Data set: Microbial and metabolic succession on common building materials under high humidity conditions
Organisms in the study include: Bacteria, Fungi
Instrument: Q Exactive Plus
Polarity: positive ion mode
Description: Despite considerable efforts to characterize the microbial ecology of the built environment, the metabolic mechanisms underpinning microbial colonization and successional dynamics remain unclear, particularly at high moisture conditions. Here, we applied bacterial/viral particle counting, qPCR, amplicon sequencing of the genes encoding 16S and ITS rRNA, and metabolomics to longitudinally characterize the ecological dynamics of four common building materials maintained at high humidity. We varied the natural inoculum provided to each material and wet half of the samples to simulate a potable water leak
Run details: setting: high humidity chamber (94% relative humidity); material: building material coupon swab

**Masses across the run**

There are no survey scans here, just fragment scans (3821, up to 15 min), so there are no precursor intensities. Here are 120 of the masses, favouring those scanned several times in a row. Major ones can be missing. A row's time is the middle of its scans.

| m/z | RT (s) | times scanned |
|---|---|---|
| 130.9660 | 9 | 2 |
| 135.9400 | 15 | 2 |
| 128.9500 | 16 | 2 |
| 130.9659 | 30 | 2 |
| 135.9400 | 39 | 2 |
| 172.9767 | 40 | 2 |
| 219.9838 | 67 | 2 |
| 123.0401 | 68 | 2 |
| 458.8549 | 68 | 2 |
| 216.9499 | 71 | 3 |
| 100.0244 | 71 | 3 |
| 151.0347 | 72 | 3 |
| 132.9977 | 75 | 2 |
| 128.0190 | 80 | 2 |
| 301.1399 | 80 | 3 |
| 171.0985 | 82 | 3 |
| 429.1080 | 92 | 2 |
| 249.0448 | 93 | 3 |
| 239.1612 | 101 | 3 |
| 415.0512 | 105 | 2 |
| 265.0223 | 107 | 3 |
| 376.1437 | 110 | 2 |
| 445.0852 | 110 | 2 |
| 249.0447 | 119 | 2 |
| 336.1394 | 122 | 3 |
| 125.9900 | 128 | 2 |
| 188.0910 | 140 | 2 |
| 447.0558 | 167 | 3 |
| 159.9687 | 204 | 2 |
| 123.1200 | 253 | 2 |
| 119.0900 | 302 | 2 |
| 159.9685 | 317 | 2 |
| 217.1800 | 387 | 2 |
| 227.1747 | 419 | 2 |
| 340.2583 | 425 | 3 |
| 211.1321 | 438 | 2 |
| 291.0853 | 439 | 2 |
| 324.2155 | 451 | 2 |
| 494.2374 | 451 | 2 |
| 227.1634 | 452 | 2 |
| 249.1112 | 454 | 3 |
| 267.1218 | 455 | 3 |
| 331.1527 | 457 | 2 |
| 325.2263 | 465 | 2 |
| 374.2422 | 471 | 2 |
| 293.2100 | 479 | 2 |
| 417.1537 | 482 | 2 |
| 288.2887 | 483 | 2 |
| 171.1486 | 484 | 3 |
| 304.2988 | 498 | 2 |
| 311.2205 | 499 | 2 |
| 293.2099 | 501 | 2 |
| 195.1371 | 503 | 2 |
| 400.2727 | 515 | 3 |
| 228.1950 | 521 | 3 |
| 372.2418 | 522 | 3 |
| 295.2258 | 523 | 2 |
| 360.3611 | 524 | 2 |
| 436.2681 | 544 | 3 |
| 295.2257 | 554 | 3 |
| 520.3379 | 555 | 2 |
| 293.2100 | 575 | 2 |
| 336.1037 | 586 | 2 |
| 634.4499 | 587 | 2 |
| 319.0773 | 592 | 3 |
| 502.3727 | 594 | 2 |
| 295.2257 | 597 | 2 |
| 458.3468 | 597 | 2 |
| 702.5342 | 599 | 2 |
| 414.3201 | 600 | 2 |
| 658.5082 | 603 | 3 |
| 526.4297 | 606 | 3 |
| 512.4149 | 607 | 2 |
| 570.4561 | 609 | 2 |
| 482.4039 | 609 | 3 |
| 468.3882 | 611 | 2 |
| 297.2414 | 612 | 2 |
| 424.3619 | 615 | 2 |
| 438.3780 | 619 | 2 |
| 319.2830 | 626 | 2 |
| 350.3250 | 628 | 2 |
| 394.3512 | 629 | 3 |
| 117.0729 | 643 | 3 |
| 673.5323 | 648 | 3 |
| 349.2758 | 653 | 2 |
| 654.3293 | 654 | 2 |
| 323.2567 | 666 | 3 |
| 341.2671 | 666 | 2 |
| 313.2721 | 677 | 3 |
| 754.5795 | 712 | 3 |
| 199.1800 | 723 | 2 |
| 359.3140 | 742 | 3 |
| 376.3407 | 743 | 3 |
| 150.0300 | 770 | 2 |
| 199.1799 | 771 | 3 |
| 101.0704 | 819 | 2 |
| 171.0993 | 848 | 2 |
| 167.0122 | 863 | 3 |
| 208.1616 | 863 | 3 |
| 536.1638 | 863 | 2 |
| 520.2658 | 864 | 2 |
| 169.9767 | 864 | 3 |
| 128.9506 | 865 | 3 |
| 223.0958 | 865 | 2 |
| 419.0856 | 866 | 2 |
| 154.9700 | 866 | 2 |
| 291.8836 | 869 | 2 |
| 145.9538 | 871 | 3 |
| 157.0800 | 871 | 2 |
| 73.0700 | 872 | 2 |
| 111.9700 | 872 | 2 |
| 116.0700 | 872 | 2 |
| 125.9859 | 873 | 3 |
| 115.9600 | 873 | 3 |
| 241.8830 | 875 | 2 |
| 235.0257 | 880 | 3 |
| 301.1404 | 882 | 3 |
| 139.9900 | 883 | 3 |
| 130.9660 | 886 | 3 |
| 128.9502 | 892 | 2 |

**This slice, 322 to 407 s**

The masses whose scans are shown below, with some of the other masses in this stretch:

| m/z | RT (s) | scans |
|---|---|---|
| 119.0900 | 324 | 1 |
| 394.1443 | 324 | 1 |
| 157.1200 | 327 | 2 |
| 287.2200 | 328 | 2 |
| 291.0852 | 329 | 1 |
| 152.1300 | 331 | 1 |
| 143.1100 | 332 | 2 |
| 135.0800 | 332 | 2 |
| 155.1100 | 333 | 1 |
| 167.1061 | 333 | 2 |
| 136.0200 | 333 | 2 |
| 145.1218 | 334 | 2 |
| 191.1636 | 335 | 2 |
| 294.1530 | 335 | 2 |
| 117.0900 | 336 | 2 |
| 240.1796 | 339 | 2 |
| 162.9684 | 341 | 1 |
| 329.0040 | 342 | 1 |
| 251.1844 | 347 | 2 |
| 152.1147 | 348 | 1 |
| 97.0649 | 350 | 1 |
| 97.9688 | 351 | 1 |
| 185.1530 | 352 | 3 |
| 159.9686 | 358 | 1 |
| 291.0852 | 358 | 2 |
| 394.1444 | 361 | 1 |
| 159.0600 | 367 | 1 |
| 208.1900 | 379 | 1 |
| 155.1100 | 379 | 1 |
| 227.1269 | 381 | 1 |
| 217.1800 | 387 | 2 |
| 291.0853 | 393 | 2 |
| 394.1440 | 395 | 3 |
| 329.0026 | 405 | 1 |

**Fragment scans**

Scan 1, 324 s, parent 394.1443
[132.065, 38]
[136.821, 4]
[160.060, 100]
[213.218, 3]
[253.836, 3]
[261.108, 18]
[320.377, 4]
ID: [M+H]+ of C14H23N3O10, probably Pentetic acid, O=C(O)CN(CCN(CC(=O)O)CC(=O)O)CCN(CC(=O)O)CC(=O)O.
Annotated peaks: 132.065: C5H10NO3+; 160.060: C6H10NO4+ from *CCN(CC(=O)O)CC(=O)O; 261.108: C10H17N2O6+ from *CCN(CCN(CC(=O)O)CC(=O)O)CC(=O)O
Candidates for C14H23N3O10 [M+H]+, with the chance of each: Pentetic acid, O=C(O)CN(CCN(CC(=O)O)CC(=O)O)CCN(CC(=O)O)CC(=O)O (0.74); CC(N(CC(=O)O)CC(=O)O)N(CC(=O)O)C(C)N(CC(=O)O)CC(=O)O (0.04); other (0.22)

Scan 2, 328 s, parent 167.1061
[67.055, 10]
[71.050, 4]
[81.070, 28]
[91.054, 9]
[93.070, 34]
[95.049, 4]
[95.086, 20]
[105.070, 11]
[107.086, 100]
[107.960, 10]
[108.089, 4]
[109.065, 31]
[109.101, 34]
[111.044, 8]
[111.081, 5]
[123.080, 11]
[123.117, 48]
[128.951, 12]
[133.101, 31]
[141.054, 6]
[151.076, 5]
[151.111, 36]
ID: Ion C10H15O2+, likely [M+H]+ of C10H14O2; structure open.
Annotated peaks: 67.055: C5H7+; 71.050: C4H7O+; 81.070: C6H9+; 91.054: C7H7+; 93.070: C7H9+; 95.049: C6H7O+; 95.086: C7H11+; 105.070: C8H9+; 107.086: C8H11+; 109.065: C7H9O+; 109.101: C8H13+; 111.044: C6H7O2+; 111.081: C7H11O+; 123.080: C8H11O+; 123.117: C9H15+; 151.076: C9H11O2+
Candidates for C10H14O2 [M+H]+, with the chance of each: Nepetalactone, CC1=COC(=O)C2C(C)CCC12 (0.07); Wine lactone, CC1=CC2OC(=O)C(C)C2CC1 (0.04); other (0.89)

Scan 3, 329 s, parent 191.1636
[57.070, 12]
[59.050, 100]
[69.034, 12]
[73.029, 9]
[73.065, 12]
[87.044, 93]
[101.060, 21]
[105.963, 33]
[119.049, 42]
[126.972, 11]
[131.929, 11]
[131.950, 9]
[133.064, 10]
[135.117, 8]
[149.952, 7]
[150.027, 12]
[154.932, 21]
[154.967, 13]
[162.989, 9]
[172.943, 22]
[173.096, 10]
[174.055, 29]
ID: Ion C10H23O3+, likely [M+H]+ of C10H22O3; structure open.
Annotated peaks: 57.070: C4H9+; 59.050: C3H7O+; 69.034: C4H5O+; 73.029: C3H5O2+; 73.065: C4H9O+; 87.044: C4H7O2+; 101.060: C5H9O2+

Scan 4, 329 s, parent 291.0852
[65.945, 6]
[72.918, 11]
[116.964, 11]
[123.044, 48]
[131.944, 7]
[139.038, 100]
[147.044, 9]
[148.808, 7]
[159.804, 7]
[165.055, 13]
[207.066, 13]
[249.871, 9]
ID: [M+H]+ of C15H14O6; probably epicatechin, Oc1cc(O)c2c(c1)OC(c1ccc(O)c(O)c1)C(O)C2 or a near isomer. This scan alone may not settle the call.
Annotated peaks: 123.044: C7H7O2+; 139.038: C7H7O3+; 147.044: C9H7O2+; 165.055: C9H9O3+
Candidates for C15H14O6 [M+H]+, with the chance of each: epicatechin, Oc1cc(O)c2c(c1)OC(c1ccc(O)c(O)c1)C(O)C2 (0.37); 3`,4,4`,5,7-Pentahydroxyflavan, Oc1cc(O)c2c(c1)OC(c1ccc(O)c(O)c1)CC2O (0.05); 2-(2,3-dihydroxyphenyl)-3,4-dihydro-2H-chromene-3,5,7-triol, Oc1cc(O)c2c(c1)OC(c1cccc(O)c1O)C(O)C2 (0.05); Oc1cc(O)c(CC2OC2c2ccc(O)c(O)c2)c(O)c1 (0.04); other (0.49)

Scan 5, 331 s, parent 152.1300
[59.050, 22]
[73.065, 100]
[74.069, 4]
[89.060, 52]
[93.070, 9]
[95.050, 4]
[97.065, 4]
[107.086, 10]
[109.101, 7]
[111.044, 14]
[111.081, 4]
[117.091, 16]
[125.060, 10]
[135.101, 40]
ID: Small ions: 109.101 C8H13+, 107.086 C8H11+, 93.070 C7H9+.

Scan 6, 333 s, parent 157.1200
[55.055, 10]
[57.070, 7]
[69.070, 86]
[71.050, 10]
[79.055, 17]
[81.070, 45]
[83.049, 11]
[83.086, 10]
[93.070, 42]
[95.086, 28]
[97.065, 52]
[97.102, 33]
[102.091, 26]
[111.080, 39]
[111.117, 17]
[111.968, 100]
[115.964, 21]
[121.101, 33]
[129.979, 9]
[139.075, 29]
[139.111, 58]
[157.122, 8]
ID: Composition C9H17O2+; not identified further.
Annotated peaks: 55.055: C4H7+; 57.070: C4H9+; 69.070: C5H9+; 71.050: C4H7O+; 79.055: C6H7+; 81.070: C6H9+; 83.049: C5H7O+; 83.086: C6H11+; 93.070: C7H9+; 95.086: C7H11+; 97.065: C6H9O+; 97.102: C7H13+; 111.080: C7H11O+; 111.117: C8H15+; 121.101: C9H13+; 139.111: C9H15O+; 157.122: precursor

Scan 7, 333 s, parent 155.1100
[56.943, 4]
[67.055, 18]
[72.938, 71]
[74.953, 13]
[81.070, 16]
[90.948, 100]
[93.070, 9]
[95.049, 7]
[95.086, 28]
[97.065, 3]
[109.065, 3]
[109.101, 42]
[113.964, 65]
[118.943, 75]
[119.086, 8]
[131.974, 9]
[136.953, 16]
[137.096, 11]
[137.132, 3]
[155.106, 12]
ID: No annotation.

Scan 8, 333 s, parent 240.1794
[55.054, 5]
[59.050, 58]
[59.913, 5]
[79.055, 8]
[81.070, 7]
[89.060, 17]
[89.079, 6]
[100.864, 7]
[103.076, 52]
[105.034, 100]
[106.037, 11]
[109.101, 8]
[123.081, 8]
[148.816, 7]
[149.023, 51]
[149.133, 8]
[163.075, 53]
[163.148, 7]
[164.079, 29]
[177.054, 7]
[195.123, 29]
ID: Composition C10H26NO5+; not identified further.

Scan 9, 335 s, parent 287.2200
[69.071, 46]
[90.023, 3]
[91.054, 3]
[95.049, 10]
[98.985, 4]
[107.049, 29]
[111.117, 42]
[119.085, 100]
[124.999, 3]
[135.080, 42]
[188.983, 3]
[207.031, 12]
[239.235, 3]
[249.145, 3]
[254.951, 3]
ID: [M+H]+ of C16H30O4, probably 2,2,4-Trimethyl-1,3-pentadienol diisobutyrate, CC(C)C(=O)OCC(C)(C)C(OC(=O)C(C)C)C(C)C.
Annotated peaks: 69.071: C5H9+; 95.049: C6H7O+; 107.049: C7H7O+; 111.117: C8H15+; 119.085: C9H11+; 135.080: C9H11O+
Candidates for C16H30O4 [M+H]+, with the chance of each: 2,2,4-Trimethyl-1,3-pentadienol diisobutyrate, CC(C)C(=O)OCC(C)(C)C(OC(=O)C(C)C)C(C)C (0.80); other (0.20)

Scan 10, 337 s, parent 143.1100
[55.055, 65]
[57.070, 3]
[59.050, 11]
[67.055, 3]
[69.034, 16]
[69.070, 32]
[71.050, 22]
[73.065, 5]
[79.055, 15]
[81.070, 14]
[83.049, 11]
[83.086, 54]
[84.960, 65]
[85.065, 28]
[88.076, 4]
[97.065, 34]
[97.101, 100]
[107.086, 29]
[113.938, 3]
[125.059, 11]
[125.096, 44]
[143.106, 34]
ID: Unknown.

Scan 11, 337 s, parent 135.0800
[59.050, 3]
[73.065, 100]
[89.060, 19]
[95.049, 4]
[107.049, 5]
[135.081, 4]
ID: Composition C9H11O+; not identified further.

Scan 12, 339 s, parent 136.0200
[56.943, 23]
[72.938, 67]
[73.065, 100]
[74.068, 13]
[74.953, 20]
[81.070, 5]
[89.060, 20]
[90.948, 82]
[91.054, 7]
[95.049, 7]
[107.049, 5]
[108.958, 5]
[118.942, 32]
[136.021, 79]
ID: Unassigned.

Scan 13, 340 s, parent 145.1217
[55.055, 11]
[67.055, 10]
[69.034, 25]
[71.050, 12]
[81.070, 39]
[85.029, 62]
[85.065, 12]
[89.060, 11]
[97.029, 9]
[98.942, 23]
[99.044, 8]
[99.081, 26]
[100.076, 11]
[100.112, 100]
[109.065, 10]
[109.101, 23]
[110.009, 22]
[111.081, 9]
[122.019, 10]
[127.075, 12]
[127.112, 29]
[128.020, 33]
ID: Ion C8H17O2+, likely [M+H]+ of C8H16O2; structure open. Much of the strong signal is not assigned to this ion.

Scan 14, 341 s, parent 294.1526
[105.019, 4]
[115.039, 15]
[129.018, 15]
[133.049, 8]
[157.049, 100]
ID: [M+NH4]+ of C12H20O7, probably Triethyl citrate, CCOC(=O)CC(O)(CC(=O)OCC)C(=O)OCC.
Annotated peaks: 105.019: C3H5O4+; 115.039: C5H7O3+; 129.018: C5H5O4+; 133.049: C5H9O4+; 157.049: C7H9O4+
Candidates for C12H20O7 [M+NH4]+, with the chance of each: Triethyl citrate, CCOC(=O)CC(O)(CC(=O)OCC)C(=O)OCC (0.88); other (0.12)

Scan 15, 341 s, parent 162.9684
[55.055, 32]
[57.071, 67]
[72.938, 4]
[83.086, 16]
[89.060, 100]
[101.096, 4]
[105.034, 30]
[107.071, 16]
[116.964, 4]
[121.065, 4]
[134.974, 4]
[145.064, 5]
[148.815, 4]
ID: Unknown.

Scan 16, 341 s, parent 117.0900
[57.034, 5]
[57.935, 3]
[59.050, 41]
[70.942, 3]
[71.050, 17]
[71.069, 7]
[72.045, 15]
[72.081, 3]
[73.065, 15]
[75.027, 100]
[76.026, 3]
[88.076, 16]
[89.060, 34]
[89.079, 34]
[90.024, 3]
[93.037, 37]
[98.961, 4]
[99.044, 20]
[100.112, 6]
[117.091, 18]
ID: Ion C6H13O2+, likely [M+H]+ of C6H12O2; structure open. Much of the strong signal is not assigned to this ion.

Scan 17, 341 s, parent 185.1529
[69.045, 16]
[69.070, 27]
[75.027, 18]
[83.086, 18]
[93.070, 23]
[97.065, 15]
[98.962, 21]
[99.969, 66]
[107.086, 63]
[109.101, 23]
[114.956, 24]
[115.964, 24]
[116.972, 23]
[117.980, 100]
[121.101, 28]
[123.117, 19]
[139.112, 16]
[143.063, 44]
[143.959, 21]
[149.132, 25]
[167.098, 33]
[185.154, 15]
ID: Ion C11H21O2+, likely [M+H]+ of C11H20O2; structure open. Much of the strong signal is not assigned to this ion.

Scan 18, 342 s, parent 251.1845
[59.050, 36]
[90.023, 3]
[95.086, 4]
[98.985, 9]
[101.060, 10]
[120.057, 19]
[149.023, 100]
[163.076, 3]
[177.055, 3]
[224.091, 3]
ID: Ion formula probably C12H27O5+. The call may need more than this one scan. Much of the strong signal is not assigned to this ion.

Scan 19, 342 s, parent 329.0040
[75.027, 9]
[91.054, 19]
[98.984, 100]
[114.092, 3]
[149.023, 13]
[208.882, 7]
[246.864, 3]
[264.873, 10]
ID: Ranked ion formulas (unconfirmed): C12H10O9P+, score 0.34. Small ions: 91.054 C7H7+. Possible markers: 91.054 (benzyl or tropylium).

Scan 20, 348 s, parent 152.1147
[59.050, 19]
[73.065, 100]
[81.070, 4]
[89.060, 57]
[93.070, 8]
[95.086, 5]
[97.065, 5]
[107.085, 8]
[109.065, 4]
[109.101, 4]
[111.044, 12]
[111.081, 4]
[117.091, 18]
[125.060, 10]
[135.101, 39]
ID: Composition C10H15O+; not identified further. What was isolated is the M+1 isotope of that ion.

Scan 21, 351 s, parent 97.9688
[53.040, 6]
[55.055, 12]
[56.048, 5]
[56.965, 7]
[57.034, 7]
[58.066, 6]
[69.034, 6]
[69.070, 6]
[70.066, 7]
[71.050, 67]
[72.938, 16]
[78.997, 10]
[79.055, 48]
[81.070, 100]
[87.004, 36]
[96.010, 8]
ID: Not annotated.

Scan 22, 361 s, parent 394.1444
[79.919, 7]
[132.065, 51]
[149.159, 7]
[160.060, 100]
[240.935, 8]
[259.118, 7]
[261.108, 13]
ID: [M+H]+ of C14H23N3O10, probably Pentetic acid, O=C(O)CN(CCN(CC(=O)O)CC(=O)O)CCN(CC(=O)O)CC(=O)O.
Annotated peaks: 132.065: C5H10NO3+; 160.060: C6H10NO4+ from *CCN(CC(=O)O)CC(=O)O; 259.118: C12H19O6+; 261.108: C10H17N2O6+ from *CCN(CCN(CC(=O)O)CC(=O)O)CC(=O)O
Candidates for C14H23N3O10 [M+H]+, with the chance of each: Pentetic acid, O=C(O)CN(CCN(CC(=O)O)CC(=O)O)CCN(CC(=O)O)CC(=O)O (0.74); CC(N(CC(=O)O)CC(=O)O)N(CC(=O)O)C(C)N(CC(=O)O)CC(=O)O (0.04); other (0.22)

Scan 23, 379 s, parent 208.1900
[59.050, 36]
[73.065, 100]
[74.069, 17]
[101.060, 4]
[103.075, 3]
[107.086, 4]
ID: Ion C10H26NO3+, likely [M+NH4]+ of C10H22O3; structure open. Likely class: Organooxygen compounds.
Annotated peaks: 59.050: C3H7O+; 73.065: C4H9O+; 101.060: C5H9O2+

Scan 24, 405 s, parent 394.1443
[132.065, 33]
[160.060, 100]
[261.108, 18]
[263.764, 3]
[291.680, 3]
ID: [M+H]+ of C14H23N3O10, probably Pentetic acid, O=C(O)CN(CCN(CC(=O)O)CC(=O)O)CCN(CC(=O)O)CC(=O)O.
Annotated peaks: 132.065: C5H10NO3+; 160.060: C6H10NO4+ from *CCN(CC(=O)O)CC(=O)O; 261.108: C10H17N2O6+ from *CCN(CCN(CC(=O)O)CC(=O)O)CC(=O)O
Candidates for C14H23N3O10 [M+H]+, with the chance of each: Pentetic acid, O=C(O)CN(CCN(CC(=O)O)CC(=O)O)CCN(CC(=O)O)CC(=O)O (0.74); CC(N(CC(=O)O)CC(=O)O)N(CC(=O)O)C(C)N(CC(=O)O)CC(=O)O (0.04); other (0.22)

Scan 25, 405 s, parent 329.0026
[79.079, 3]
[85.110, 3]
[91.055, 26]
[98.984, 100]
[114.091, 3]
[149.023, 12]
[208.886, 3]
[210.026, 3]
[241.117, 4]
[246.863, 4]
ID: Likely inorganic or metal-containing ion. This scan alone may not settle the call.

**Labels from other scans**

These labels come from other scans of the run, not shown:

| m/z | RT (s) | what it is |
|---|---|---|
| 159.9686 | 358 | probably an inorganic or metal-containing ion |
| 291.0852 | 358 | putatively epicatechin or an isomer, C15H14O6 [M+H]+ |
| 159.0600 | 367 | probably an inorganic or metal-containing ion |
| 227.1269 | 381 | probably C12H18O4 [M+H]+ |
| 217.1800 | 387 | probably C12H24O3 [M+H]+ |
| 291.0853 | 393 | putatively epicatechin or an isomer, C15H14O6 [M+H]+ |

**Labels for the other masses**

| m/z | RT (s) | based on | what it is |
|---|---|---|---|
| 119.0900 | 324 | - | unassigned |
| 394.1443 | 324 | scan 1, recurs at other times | likely Pentetic acid, C14H23N3O10 [M+H]+, usually a lab contaminant (perhaps background, or a peak's tail) |
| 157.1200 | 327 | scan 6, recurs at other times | C9H17O2+ (perhaps background, or a peak's tail) |
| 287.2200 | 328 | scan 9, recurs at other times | likely 2,2,4-Trimethyl-1,3-pentadienol diisobutyrate, C16H30O4 [M+H]+, usually a lab contaminant (perhaps background, or a peak's tail) |
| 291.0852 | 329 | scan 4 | likely epicatechin or an isomer, C15H14O6 [M+H]+ |
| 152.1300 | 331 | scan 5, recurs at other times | unassigned (perhaps background, or a peak's tail) |
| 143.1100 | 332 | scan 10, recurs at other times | unassigned (perhaps background, or a peak's tail) |
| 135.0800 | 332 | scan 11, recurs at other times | probably C9H11O+ (perhaps background, or a peak's tail) |
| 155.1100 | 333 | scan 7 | unassigned |
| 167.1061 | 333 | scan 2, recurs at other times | probably C10H14O2 [M+H]+ (perhaps background, or a peak's tail) |
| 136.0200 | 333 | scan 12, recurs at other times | unassigned (perhaps background, or a peak's tail) |
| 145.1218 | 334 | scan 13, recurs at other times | probably C8H16O2 [M+H]+ (the spectrum may be mixed) (perhaps background, or a peak's tail) |
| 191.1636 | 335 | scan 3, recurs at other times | probably C10H22O3 [M+H]+ (perhaps background, or a peak's tail) |
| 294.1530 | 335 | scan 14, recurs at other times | likely Triethyl citrate, C12H20O7 [M+NH4]+, usually a lab contaminant (perhaps background, or a peak's tail) |
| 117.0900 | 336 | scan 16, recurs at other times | probably C6H12O2 [M+H]+ (the spectrum may be mixed) (perhaps background, or a peak's tail) |
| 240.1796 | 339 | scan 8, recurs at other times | probably C10H26NO5+ (perhaps background, or a peak's tail) |
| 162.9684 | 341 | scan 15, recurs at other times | unassigned (perhaps background, or a peak's tail) |
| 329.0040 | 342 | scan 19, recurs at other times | unassigned (perhaps background, or a peak's tail) |
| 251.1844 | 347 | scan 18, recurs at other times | tentatively C12H27O5+ (the spectrum may be mixed) (perhaps background, or a peak's tail) |
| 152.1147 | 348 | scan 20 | perhaps an isotope peak of C10H15O+ |
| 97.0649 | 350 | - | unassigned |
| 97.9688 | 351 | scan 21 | unassigned |
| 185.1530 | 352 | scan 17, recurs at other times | probably C11H20O2 [M+H]+ (the spectrum may be mixed) (perhaps background, or a peak's tail) |
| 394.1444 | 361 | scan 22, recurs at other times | likely Pentetic acid, C14H23N3O10 [M+H]+, usually a lab contaminant (perhaps background, or a peak's tail) |
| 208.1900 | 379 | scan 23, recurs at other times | probably C10H22O3 [M+NH4]+ (perhaps background, or a peak's tail) |
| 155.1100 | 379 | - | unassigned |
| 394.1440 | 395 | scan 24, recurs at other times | likely Pentetic acid, C14H23N3O10 [M+H]+, usually a lab contaminant (perhaps background, or a peak's tail) |
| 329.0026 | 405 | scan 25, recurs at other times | probably an inorganic or metal-containing ion (perhaps background, or a peak's tail) |